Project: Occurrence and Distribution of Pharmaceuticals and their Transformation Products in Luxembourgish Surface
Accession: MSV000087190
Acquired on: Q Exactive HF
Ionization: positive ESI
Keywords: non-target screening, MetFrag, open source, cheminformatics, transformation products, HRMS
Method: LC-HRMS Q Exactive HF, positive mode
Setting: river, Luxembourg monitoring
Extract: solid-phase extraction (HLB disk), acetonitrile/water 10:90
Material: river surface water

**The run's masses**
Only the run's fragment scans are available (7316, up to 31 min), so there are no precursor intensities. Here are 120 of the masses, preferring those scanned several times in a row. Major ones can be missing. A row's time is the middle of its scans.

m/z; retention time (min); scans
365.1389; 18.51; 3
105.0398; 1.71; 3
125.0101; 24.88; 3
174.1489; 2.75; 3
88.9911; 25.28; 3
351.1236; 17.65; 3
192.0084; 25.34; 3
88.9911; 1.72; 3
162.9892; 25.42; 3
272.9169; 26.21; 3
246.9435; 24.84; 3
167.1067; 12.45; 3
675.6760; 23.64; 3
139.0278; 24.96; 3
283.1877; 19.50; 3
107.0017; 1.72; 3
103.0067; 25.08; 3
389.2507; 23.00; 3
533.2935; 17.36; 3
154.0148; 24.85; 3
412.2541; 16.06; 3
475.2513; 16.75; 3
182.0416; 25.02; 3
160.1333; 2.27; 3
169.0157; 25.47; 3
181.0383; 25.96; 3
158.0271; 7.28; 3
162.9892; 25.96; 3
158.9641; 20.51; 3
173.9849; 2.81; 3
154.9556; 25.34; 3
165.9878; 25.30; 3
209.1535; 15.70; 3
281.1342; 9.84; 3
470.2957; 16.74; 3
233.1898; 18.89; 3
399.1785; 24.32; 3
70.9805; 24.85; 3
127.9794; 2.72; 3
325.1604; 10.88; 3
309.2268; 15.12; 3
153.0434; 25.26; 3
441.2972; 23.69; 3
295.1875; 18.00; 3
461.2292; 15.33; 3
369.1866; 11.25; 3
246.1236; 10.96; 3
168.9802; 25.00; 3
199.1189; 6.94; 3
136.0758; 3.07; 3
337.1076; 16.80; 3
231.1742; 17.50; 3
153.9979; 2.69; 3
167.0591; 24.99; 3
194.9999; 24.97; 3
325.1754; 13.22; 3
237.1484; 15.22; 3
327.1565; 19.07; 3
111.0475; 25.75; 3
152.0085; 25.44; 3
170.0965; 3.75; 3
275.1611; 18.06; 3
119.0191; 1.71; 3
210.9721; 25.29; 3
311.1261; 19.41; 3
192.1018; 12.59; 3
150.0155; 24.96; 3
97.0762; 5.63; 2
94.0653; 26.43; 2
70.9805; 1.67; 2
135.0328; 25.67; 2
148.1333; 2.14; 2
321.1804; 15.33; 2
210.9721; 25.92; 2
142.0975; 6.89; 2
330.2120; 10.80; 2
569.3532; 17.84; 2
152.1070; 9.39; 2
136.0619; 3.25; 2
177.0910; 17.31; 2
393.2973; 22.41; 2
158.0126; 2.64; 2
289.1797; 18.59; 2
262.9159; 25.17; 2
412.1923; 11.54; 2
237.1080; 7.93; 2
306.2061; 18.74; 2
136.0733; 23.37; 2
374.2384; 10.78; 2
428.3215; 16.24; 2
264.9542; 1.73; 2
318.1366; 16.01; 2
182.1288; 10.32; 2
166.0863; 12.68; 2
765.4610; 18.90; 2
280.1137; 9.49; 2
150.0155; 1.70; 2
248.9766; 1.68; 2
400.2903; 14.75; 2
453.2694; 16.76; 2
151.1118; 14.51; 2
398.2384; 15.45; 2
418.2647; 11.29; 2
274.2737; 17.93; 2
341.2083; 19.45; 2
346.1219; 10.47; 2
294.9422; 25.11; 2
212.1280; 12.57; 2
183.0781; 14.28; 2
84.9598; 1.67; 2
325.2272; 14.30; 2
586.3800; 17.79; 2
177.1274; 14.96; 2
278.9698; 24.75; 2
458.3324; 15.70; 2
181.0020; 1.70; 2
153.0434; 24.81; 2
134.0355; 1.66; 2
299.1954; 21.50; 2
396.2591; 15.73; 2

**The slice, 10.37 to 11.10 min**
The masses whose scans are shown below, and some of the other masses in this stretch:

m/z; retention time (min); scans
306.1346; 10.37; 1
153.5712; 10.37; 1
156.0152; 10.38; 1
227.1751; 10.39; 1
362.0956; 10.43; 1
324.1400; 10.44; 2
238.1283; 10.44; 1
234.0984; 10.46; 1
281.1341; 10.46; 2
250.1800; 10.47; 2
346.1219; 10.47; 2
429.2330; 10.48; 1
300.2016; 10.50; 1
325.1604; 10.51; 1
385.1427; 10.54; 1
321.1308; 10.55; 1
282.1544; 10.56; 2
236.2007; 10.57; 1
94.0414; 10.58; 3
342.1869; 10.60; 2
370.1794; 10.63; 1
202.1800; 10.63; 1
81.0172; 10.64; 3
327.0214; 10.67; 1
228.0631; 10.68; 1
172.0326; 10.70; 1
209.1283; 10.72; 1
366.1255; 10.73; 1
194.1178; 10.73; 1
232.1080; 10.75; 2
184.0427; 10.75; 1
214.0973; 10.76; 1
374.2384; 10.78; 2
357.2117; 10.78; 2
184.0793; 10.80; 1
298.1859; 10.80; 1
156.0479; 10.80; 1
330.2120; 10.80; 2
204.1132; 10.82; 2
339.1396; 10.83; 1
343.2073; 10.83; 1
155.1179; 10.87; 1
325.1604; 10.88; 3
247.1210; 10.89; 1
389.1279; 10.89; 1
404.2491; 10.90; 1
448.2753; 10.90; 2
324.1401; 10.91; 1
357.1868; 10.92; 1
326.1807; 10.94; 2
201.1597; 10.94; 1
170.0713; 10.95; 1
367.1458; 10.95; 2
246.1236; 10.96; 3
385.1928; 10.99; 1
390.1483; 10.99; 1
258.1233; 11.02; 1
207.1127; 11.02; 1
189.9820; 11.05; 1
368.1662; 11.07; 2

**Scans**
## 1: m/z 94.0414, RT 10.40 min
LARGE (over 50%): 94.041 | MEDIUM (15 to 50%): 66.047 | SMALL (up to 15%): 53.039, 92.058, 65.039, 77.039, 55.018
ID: Neutral losses: CO to 66.047. Low-mass fragments fit 65.039 C5H5+, 53.039 C4H5+. No formula scored well. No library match.

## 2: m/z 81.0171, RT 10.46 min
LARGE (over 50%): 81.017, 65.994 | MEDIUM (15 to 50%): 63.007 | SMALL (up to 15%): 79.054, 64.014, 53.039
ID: Neutral losses: H2O to 63.007. No formula scored well. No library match.

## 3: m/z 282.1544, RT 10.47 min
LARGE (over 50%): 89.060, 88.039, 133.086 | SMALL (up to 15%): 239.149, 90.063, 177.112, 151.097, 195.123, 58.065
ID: Ion formula C11H24NO7+; adduct and structure open. (p = 1.00). Class: Carboxylic acids and derivatives.
Annotated peaks: 58.065 C3H8N+; 88.039 C3H6NO2+; 89.060 C4H9O2+; 133.086 C6H13O3+; 151.097 C6H15O4+; 177.112 C8H17O4+; 195.123 C8H19O5+ (C3H5NO2 lost); 239.149 C10H23O6+ (HNCO lost)

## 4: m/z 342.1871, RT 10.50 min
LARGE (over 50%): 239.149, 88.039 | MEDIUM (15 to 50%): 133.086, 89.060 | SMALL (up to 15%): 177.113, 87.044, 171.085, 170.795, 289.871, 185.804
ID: Best ion formula, uncertain: C12H28N3O8+. (p = 0.69).
Annotated peaks: 87.044 C4H7O2+; 88.039 C3H6NO2+; 89.060 C4H9O2+; 133.086 C6H13O3+; 177.113 C8H17O4+; 239.149 C10H23O6+

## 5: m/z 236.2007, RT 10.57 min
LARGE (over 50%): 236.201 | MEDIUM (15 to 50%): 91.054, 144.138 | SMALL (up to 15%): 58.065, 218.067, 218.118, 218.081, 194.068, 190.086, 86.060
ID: Ion formula C15H26NO+; adduct and structure open. (p = 0.99).
Annotated peaks: 58.065 C3H8N+; 86.060 C4H8NO+; 91.054 C7H7+; 144.138 C8H18NO+ (C7H8 lost); 236.201 C15H26NO+ (precursor)
Candidates for C15H26NO [M]+, with the chance of each: 0.13 C[N+](C)(CCCCCCO)Cc1ccccc1 (in silico); 0.87 other

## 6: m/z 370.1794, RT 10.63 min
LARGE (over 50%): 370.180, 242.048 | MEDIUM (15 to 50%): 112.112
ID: C17H27N3O4S, seen as [M+H]+; assigned to Amisulpride, CCN1CCCC1CNC(=O)c1cc(S(=O)(=O)CC)c(N)cc1OC. (p = 0.97).
Annotated peaks: 112.112 C7H14N+; 242.048 C10H12NO4S+; 370.180 C17H28N3O4S+ (precursor)
Candidates for C17H27N3O4S [M+H]+, with the chance of each: 0.97 Amisulpride, CCN1CCCC1CNC(=O)c1cc(S(=O)(=O)CC)c(N)cc1OC; 0.03 other

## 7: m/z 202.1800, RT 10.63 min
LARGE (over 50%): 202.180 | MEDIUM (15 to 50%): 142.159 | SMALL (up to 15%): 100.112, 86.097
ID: Ion C11H24NO2+, likely [M+H]+ of C11H23NO2; structure open. (p = 0.98).
Annotated peaks: 86.097 C5H12N+; 100.112 C6H14N+; 142.159 C9H20N+ (C2H4O2 lost); 202.180 C11H24NO2+ (precursor)

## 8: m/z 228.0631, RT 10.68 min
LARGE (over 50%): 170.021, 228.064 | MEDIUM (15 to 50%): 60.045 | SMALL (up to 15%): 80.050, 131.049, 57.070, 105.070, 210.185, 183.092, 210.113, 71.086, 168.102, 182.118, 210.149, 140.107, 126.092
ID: Low-mass fragments fit 105.070 C8H9+, 80.050 C5H6N+, 71.086 C5H11+, 60.045 C2H6NO+, 57.070 C4H9+. Formula candidates: C6H15NO6P+, score 0.19. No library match.

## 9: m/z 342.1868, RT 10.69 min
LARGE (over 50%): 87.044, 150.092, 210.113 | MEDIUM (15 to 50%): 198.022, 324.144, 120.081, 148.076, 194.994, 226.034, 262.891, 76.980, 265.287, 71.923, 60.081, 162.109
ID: Low-mass fragments fit 150.092 C9H12NO+, 120.081 C8H10N+, 87.044 C4H7O2+, 60.081 C3H10N+. Commonly read as 120.081 (phenylalanine immonium), though other structures fit. Formula candidates: C12H28N3O8+, score 0.15. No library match.

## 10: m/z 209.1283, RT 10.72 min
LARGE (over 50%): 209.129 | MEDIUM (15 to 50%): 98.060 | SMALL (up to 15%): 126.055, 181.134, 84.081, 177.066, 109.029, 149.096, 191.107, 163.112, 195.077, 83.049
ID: Ion formula C11H17N2O2+; adduct and structure open. (p = 0.93).
Annotated peaks: 83.049 C5H7O+; 84.081 C5H10N+; 98.060 C5H8NO+; 109.029 C6H5O2+; 126.055 C6H8NO2+ (C5H9N lost); 149.096 C10H13O+ (CH4N2O lost); 181.134 C10H17N2O+ (CO lost); 209.129 C11H17N2O2+ (precursor)

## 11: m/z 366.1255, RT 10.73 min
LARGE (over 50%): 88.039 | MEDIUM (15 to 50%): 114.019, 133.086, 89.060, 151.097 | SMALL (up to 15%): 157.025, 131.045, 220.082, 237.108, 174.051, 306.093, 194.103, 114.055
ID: Low-mass fragments fit 151.097 C6H15O4+, 133.086 C6H13O3+, 114.019 C4H4NO3+, 89.060 C4H9O2+, 88.039 C3H6NO2+. Commonly read as 133.086 (polyethylene glycol unit), 89.060 (polyethylene glycol unit), though other structures fit. No formula scored well. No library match.

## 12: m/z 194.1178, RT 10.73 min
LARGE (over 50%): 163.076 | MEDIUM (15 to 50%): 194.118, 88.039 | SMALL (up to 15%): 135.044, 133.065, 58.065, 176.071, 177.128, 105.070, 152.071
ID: C11H15NO2, seen as [M+H]+; assigned to 3,4-Methylenedioxy-N-methylamphetamine (MDMA), CNC(C)Cc1ccc2c(c1)OCO2. (p = 0.97). Class: Benzodioxoles.
Annotated peaks: 58.065 C3H8N+; 88.039 C3H6NO2+; 105.070 C8H9+ (C3H7NO2 lost); 133.065 C9H9O+ (C2H7NO lost); 135.044 C8H7O2+ methylenedioxybenzyl or methoxybenzoyl; 152.071 C8H10NO2+ (C3H6 lost); 163.076 C10H11O2+ (CH5N lost); 194.118 C11H16NO2+ (precursor)
Candidates for C11H15NO2 [M+H]+, with the chance of each: 0.97 3,4-Methylenedioxy-N-methylamphetamine (MDMA), CNC(C)Cc1ccc2c(c1)OCO2; 0.03 other

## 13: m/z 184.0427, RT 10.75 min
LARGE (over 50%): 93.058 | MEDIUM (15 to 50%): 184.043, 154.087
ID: Ion C8H10NO2S+, likely [M+H]+ of C8H9NO2S; structure open. (p = 0.71).
Annotated peaks: 93.058 C6H7N+•; 184.043 C8H10NO2S+ (precursor)

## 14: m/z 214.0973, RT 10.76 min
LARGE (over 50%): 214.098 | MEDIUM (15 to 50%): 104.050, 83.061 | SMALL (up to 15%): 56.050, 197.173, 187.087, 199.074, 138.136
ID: Ion formula C12H12N3O+; adduct and structure open. (p = 0.99). Class: Azoles.
Annotated peaks: 56.050 C3H6N+; 83.061 C4H7N2+; 104.050 C7H6N+; 187.087 C11H11N2O+ (HCN lost); 214.098 C12H12N3O+ (precursor)

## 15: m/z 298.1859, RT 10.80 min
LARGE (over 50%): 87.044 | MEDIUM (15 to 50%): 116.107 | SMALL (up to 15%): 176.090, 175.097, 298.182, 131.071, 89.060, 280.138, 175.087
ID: Best ion formula, uncertain: C12H28NO7+. (p = 0.57).
Annotated peaks: 87.044 C4H7O2+; 89.060 C4H9O2+; 116.107 C6H14NO+; 131.071 C6H11O3+

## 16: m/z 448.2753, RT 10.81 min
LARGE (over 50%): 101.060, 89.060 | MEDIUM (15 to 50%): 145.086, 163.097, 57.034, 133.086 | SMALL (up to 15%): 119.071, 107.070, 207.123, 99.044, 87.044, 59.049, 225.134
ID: Ion C18H42NO11+, likely [M+NH4]+ of C18H38O11; structure open. (p = 0.99).
Annotated peaks: 57.034 C3H5O+; 59.049 C3H7O+; 87.044 C4H7O2+; 89.060 C4H9O2+; 99.044 C5H7O2+; 101.060 C5H9O2+; 107.070 C4H11O3+; 119.071 C5H11O3+; 133.086 C6H13O3+; 145.086 C7H13O3+; 163.097 C7H15O4+; 207.123 C9H19O5+; 225.134 C9H21O6+

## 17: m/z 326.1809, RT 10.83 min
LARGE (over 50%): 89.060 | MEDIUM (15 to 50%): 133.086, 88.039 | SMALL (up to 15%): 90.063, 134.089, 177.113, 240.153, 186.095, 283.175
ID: [M+H]+ of C13H27NO8; best candidate, uncertain: NC(=O)OCCOCCOCCOCCOCCOCCO. (p = 0.66).
Annotated peaks: 88.039 C3H6NO2+; 89.060 C4H9O2+; 133.086 C6H13O3+; 177.113 C8H17O4+; 283.175 C12H27O7+ (HNCO lost)
Candidates for C13H27NO8 [M+H]+, with the chance of each: 0.66 NC(=O)OCCOCCOCCOCCOCCOCCO; 0.34 other

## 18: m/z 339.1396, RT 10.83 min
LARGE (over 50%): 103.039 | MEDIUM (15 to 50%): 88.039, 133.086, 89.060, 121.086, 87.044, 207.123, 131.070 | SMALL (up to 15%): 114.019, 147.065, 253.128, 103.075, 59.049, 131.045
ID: Formula candidates: C12H23N2O9+, score 0.78. The first would be C12H22N2O9 as [M+H]+. Assuming C12H23N2O9+: assigned ions: 253.128 C10H21O7+, 207.123 C9H19O5+, 147.065 C6H11O4+, 133.086 C6H13O3+, 131.070 C6H11O3+, 131.045 C4H7N2O3+, 121.086 C5H13O3+, 114.019 C4H4NO3+, 103.075 C5H11O2+, 103.039 C4H7O3+, 89.060 C4H9O2+, 88.039 C3H6NO2+, 87.044 C4H7O2+, 59.049 C3H7O+. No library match.

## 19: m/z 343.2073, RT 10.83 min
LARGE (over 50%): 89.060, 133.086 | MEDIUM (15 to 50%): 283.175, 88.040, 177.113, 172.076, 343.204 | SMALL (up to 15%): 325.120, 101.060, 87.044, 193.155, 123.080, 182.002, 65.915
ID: [M+NH4]+ of C13H27NO8; best candidate, uncertain: NC(=O)OCCOCCOCCOCCOCCOCCO. (p = 0.59).
Annotated peaks: 87.044 C4H7O2+; 88.040 C3H6NO2+; 89.060 C4H9O2+; 101.060 C5H9O2+; 123.080 C8H11O+; 133.086 C6H13O3+; 172.076 C11H10NO+; 177.113 C8H17O4+; 193.155 C8H21N2O3+; 283.175 C12H27O7+ (CH4N2O lost)
Candidates for C13H27NO8 [M+NH4]+, with the chance of each: 0.59 NC(=O)OCCOCCOCCOCCOCCOCCO; 0.41 other

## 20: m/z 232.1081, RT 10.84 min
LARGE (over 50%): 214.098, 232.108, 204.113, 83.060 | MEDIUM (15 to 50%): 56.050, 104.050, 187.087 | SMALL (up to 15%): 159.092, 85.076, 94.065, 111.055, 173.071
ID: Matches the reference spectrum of 4-Formylaminoantipyrine. Formula C12H13N3O2, ion [M+H]+, structure c1cccc(-n2c(=O)c(NC=O)c(C)n2C)c1.
Annotated peaks: 56.050 C3H6N+; 83.060 C4H7N2+; 85.076 C4H9N2+; 94.065 C6H8N+; 104.050 C7H6N+; 111.055 C5H7N2O+; 159.092 C10H11N2+ (C2H3NO2 lost); 173.071 C10H9N2O+ (C2H5NO lost); 187.087 C11H11N2O+ (CH3NO lost); 204.113 C11H14N3O+ (CO lost); 214.098 C12H12N3O+ (H2O lost); 232.108 C12H14N3O2+ (precursor)

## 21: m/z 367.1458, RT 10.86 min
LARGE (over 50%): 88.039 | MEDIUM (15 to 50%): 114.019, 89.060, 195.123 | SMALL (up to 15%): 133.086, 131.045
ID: Low-mass fragments fit 133.086 C6H13O3+, 114.019 C4H4NO3+, 89.060 C4H9O2+, 88.039 C3H6NO2+. Commonly read as 89.060 (polyethylene glycol unit), though other structures fit. Formula candidates: C12H23N4O9+, score 0.39. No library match.

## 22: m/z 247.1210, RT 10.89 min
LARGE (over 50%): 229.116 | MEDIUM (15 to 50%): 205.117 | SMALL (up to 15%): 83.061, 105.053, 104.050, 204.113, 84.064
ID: Low-mass fragments fit 104.050 C7H6N+, 83.061 C4H7N2+. No formula scored well. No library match.

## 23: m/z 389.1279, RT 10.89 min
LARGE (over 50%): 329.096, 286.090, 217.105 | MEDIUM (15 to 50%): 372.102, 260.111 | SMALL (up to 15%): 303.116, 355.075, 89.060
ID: Best ion formula, uncertain: C18H21N4O4S+. (p = 0.79).
Annotated peaks: 217.105 C14H17S+; 260.111 C15H18NOS+; 286.090 C16H16NO2S+; 303.116 C16H19N2O2S+ (C2H2N2O2 lost); 329.096 C17H17N2O3S+ (CH4N2O lost); 372.102 C18H18N3O4S+ (NH3 lost)

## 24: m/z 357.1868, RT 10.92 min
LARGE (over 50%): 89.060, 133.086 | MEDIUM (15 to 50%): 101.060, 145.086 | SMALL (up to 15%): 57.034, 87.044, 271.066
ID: Low-mass fragments fit 145.086 C7H13O3+, 133.086 C6H13O3+, 101.060 C5H9O2+, 89.060 C4H9O2+, 87.044 C4H7O2+, 57.034 C3H5O+. Commonly read as 133.086 (polyethylene glycol unit), 89.060 (polyethylene glycol unit), though other structures fit. No formula scored well. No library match.

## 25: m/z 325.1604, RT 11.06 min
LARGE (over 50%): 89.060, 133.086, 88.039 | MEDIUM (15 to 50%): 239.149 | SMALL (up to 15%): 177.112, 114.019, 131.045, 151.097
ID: Formula candidates: C12H25N2O8+, score 0.89. Assuming C12H25N2O8+: assigned product ions: 239.149 C10H23O6+, 177.112 C8H17O4+, 151.097 C6H15O4+, 133.086 C6H13O3+, 131.045 C4H7N2O3+, 114.019 C4H4NO3+, 89.060 C4H9O2+, 88.039 C3H6NO2+. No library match.

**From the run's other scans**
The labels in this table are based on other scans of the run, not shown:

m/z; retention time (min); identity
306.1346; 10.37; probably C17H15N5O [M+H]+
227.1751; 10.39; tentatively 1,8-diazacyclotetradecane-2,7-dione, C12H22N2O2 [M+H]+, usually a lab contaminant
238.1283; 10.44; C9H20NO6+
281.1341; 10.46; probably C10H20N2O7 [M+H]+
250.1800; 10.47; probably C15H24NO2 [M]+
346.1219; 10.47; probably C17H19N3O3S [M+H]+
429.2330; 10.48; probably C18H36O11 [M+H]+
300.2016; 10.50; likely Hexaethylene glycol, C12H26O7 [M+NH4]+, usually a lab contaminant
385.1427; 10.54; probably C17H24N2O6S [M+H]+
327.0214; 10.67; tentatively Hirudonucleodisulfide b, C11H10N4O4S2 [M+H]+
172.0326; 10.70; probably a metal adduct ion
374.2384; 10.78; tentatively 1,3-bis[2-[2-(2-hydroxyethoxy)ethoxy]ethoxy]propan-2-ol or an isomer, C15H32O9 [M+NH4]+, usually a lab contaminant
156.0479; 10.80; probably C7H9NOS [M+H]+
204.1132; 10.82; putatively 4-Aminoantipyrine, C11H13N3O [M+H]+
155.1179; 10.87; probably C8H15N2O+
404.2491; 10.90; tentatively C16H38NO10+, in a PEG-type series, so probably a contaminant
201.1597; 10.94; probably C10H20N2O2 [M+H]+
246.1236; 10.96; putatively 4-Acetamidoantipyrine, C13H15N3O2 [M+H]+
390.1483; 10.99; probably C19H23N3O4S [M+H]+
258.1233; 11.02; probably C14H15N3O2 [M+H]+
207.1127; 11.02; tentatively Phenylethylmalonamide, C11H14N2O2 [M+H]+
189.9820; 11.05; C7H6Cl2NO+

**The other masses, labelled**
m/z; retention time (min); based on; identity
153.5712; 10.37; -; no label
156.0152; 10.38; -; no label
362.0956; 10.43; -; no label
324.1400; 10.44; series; likely a PEG-type polymer or detergent, one of a series with steps of C2H4O
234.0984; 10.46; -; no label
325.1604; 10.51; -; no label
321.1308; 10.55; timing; probably [M+K]+ of the molecule that gives 300.2016 (likely Hexaethylene glycol), usually a lab contaminant
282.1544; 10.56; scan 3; C11H24NO7+
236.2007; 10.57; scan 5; C15H26NO+
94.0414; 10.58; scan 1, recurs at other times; no label (perhaps background, or a peak's tail)
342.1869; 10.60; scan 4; tentatively C12H28N3O8+
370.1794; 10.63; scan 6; Amisulpride, C17H27N3O4S [M+H]+
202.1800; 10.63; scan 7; probably C11H23NO2 [M+H]+
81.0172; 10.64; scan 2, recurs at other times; no label (perhaps background, or a peak's tail)
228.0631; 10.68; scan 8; no label
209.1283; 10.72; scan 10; C11H17N2O2+
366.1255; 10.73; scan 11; no label
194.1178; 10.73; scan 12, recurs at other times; 3,4-Methylenedioxy-N-methylamphetamine (MDMA), C11H15NO2 [M+H]+ (perhaps background, or a peak's tail)
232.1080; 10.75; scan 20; putatively 4-Formylaminoantipyrine, C12H13N3O2 [M+H]+
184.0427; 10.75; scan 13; probably C8H9NO2S [M+H]+
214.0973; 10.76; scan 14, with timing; probably [M+H-H2O]+ of the molecule that gives 232.1080 (putatively 4-Formylaminoantipyrine)
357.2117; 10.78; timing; probably [M+H]+ of the molecule that gives 374.2384 (C15H32O9), usually a lab contaminant
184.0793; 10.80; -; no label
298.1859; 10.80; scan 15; tentatively C12H28NO7+
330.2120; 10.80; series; likely a PEG-type polymer or detergent, one of a series with steps of C2H4O
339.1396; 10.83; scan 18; no label
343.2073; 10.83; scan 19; tentatively NC(=O)OCCOCCOCCOCCOCCOCCO, C13H27NO8 [M+NH4]+, usually a lab contaminant
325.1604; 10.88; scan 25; no label
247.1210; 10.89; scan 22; no label
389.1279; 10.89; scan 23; tentatively C18H21N4O4S+
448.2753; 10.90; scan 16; probably C18H38O11 [M+NH4]+, in a PEG-type series, so probably a contaminant
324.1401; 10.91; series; likely a PEG-type polymer or detergent, one of a series with steps of C2H4O
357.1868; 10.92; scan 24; no label
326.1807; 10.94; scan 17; tentatively NC(=O)OCCOCCOCCOCCOCCOCCO, C13H27NO8 [M+H]+, usually a lab contaminant
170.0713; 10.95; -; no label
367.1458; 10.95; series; likely a PEG-type polymer or detergent, one of a series with steps of C2H4O
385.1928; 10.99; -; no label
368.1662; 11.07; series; likely a PEG-type polymer or detergent, one of a series with steps of C2H4O

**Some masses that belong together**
- At 10.50 min, 2 masses probably come from one molecule, likely Hexaethylene glycol (C12H26O7), usually a lab contaminant: 300.2016 [M+NH4]+ and 321.1308 [M+K]+.
- At 10.75 min, 2 masses probably come from one molecule, putatively 4-Formylaminoantipyrine (C12H13N3O2): 232.1080 [M+H]+ and 214.0973 [M+H-H2O]+.
- At 10.78 min, 2 masses probably come from one molecule, tentatively 1,3-bis[2-[2-(2-hydroxyethoxy)ethoxy]ethoxy]propan-2-ol or an isomer (C15H32O9), usually a lab contaminant: 374.2384 [M+NH4]+ and 357.2117 [M+H]+.